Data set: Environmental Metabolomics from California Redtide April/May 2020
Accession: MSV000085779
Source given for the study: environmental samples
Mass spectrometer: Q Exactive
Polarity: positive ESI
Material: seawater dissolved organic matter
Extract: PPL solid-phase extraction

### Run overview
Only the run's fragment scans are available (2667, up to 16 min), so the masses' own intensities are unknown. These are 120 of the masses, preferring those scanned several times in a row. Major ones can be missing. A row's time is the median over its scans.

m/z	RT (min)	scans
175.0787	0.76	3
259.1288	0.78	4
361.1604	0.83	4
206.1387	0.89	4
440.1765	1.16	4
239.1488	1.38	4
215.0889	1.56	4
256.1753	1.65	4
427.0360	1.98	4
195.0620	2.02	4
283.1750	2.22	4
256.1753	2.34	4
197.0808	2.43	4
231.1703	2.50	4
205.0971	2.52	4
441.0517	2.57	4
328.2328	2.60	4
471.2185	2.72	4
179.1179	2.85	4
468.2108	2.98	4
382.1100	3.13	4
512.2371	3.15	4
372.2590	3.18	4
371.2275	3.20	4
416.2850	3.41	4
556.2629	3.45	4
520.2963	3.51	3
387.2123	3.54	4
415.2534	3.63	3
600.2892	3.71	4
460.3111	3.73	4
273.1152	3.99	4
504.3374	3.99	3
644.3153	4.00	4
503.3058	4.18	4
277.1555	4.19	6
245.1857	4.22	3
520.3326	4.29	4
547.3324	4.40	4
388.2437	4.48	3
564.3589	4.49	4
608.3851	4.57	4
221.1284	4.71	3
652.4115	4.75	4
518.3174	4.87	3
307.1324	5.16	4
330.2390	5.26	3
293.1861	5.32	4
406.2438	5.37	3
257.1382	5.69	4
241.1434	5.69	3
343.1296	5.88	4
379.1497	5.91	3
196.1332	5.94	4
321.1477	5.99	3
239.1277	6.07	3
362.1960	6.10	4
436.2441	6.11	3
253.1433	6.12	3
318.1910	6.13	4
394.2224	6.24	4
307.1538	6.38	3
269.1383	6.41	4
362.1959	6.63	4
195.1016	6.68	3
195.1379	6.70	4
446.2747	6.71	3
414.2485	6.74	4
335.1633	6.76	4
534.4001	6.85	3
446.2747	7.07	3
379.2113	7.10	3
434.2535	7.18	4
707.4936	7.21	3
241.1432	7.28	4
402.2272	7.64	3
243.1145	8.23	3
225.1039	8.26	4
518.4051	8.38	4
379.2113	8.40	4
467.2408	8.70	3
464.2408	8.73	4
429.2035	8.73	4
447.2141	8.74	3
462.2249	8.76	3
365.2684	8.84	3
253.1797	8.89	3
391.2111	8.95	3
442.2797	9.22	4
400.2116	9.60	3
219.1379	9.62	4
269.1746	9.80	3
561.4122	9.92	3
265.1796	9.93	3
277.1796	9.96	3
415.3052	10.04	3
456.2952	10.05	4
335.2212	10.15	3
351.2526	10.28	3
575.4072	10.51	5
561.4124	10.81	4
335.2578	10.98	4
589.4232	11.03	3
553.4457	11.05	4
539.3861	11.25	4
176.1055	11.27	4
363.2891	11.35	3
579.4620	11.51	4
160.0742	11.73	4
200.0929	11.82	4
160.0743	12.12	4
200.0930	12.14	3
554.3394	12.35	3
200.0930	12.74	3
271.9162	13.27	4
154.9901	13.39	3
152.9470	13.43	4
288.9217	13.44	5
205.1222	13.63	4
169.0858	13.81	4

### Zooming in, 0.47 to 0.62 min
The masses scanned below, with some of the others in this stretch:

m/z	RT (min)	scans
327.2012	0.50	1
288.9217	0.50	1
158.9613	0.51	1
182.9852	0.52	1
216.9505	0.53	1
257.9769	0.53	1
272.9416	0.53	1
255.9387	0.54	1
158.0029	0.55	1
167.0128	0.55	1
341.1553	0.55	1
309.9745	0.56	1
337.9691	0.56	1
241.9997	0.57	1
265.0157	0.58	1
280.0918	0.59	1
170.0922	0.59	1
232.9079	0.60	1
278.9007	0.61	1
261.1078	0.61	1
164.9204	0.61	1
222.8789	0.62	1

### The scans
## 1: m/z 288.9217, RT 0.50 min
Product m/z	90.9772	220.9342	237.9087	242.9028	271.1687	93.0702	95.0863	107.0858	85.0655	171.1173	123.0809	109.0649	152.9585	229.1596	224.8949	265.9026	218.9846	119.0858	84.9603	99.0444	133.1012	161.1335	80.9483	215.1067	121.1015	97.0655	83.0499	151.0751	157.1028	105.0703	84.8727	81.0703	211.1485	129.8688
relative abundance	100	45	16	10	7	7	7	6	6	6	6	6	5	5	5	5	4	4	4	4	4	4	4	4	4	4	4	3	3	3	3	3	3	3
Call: Reads as inorganic or metal-containing ion. A better scan would help confirm this.

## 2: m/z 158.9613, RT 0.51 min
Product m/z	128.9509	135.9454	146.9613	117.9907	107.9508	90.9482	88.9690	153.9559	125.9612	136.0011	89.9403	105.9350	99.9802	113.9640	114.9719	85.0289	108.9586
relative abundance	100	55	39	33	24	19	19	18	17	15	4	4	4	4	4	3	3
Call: Reads as salt cluster ion.

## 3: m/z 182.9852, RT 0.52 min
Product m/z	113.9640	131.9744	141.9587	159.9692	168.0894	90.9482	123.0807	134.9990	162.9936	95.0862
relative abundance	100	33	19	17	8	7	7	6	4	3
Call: Reads as inorganic or metal-containing ion. A better scan would help confirm this.

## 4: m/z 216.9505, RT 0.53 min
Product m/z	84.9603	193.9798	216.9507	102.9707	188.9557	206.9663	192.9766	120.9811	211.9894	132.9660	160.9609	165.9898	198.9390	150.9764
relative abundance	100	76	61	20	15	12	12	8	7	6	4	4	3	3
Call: Reads as inorganic or metal-containing ion.

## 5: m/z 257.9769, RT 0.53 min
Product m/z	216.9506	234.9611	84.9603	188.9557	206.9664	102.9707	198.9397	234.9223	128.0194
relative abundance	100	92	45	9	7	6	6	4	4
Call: Reads as inorganic or metal-containing ion.

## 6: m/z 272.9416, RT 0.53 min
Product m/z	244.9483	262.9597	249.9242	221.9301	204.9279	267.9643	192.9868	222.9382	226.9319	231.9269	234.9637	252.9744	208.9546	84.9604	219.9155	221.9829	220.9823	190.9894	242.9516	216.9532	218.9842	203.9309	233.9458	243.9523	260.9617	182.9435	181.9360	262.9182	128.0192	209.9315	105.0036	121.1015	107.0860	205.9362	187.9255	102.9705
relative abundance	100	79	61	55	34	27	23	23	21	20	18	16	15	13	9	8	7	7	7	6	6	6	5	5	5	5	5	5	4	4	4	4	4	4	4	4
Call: Reads as inorganic or metal-containing ion.

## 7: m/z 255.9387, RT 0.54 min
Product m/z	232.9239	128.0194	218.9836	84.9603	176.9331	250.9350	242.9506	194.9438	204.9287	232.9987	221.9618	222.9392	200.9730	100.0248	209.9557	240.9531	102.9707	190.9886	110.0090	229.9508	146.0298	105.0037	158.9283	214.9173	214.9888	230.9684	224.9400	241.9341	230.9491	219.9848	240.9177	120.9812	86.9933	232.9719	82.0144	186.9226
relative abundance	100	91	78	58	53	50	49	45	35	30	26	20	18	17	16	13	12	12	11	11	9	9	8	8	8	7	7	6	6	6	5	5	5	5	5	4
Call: Reads as inorganic or metal-containing ion.

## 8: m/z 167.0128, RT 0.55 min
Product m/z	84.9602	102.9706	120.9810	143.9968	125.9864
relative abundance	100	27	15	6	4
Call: Reads as inorganic or metal-containing ion.

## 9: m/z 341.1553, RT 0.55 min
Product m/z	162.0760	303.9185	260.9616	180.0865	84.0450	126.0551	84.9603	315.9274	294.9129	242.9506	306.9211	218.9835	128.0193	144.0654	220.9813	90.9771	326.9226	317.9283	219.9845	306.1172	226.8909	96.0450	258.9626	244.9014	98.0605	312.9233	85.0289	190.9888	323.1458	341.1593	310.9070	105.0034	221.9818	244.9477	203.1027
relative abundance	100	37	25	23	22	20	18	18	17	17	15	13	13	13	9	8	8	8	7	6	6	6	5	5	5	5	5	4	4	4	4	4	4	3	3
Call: Ion C12H25N2O9+, likely [M+H]+ of C12H24N2O9; structure open.
Fragment ions:
  341.1593 C12H25N2O9+ precursor
  323.1458 C12H23N2O8+ (H2O lost)
  180.0865 C6H14NO5+
  162.0760 C6H12NO4+
  144.0654 C6H10NO3+
  128.0193 CH6NO6+
  126.0551 C6H8NO2+
  98.0605 C5H8NO+
  96.0450 C5H6NO+
  85.0289 C4H5O2+
  84.0450 C4H6NO+

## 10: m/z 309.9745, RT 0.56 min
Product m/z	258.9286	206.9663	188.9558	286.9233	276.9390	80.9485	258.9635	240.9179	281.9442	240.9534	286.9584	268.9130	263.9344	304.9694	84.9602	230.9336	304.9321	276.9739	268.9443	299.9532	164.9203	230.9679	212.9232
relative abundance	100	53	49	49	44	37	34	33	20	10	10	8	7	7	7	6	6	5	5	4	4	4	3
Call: Reads as inorganic or metal-containing ion.

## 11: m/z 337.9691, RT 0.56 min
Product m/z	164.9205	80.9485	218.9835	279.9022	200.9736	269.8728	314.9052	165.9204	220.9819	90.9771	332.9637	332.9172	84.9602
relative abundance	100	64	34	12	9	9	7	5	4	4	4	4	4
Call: Reads as inorganic or metal-containing ion.

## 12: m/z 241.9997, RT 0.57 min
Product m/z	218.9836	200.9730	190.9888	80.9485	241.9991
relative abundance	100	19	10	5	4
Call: Reads as inorganic or metal-containing ion.

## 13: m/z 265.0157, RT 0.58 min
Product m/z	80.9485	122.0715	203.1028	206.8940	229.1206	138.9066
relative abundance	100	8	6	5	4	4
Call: Reads as inorganic or metal-containing ion.

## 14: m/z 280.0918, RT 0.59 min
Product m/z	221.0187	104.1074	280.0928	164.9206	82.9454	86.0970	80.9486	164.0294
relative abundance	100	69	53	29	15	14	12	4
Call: Likely Glycero-3-phosphocholine, C[N+](C)(C)CCOP(=O)([O-])OCC(O)CO (C8H20NO6P, [M+Na]+).
Fragment ions:
  280.0928 C8H20NNaO6P+ precursor
  221.0187 C5H11NaO6P+ (*CCOP(=O)([O-])OCC(O)CO)
  104.1074 C5H14NO+ choline
  86.0970 C5H12N+
Candidates for C8H20NO6P [M+Na]+, with the chance of each:
  0.85 Glycero-3-phosphocholine, C[N+](C)(C)CCOP(=O)([O-])OCC(O)CO
  0.03 beta-glycerylphosphocholine, C[N+](C)(C)CCOP(=O)([O-])OC(CO)CO
  0.12 something else

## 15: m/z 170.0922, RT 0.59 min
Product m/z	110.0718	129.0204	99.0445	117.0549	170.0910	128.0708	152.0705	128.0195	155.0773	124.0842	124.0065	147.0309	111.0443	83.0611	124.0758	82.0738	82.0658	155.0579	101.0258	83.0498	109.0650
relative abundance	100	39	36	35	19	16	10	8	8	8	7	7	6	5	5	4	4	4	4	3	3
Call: Ion C7H12N3O2+, likely [M+H]+ of C7H11N3O2; structure open.
Fragment ions:
  170.0910 C7H12N3O2+ precursor
  128.0708 C6H10NO2+ (CH2N2 lost)
  111.0443 C6H7O2+ (CH5N3 lost)
  110.0718 C5H8N3+ (C2H4O2 lost)
  99.0445 C5H7O2+ (C2H5N3 lost)
  83.0611 C4H7N2+ (C3H5NO2 lost)
  82.0658 C5H8N+ (C2H4N2O2 lost)

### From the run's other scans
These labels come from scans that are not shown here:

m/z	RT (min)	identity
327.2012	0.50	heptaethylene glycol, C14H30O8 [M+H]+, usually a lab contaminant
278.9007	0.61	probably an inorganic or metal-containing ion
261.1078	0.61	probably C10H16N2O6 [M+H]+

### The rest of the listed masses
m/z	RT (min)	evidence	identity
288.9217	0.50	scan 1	probably an inorganic or metal-containing ion
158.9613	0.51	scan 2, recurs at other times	probably a salt cluster ion (perhaps background, or a peak's tail)
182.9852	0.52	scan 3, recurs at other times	probably an inorganic or metal-containing ion (perhaps background, or a peak's tail)
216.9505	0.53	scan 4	probably an inorganic or metal-containing ion
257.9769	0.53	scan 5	probably an inorganic or metal-containing ion
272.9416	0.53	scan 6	probably an inorganic or metal-containing ion
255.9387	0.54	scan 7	probably an inorganic or metal-containing ion
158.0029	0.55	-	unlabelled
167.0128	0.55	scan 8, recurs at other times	probably an inorganic or metal-containing ion (perhaps background, or a peak's tail)
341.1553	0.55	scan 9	probably C12H24N2O9 [M+H]+
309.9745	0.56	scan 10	probably an inorganic or metal-containing ion
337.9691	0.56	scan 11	probably an inorganic or metal-containing ion
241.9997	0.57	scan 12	probably an inorganic or metal-containing ion
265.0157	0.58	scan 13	probably an inorganic or metal-containing ion
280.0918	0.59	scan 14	likely Glycero-3-phosphocholine, C8H20NO6P [M+Na]+
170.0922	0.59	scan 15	probably C7H11N3O2 [M+H]+
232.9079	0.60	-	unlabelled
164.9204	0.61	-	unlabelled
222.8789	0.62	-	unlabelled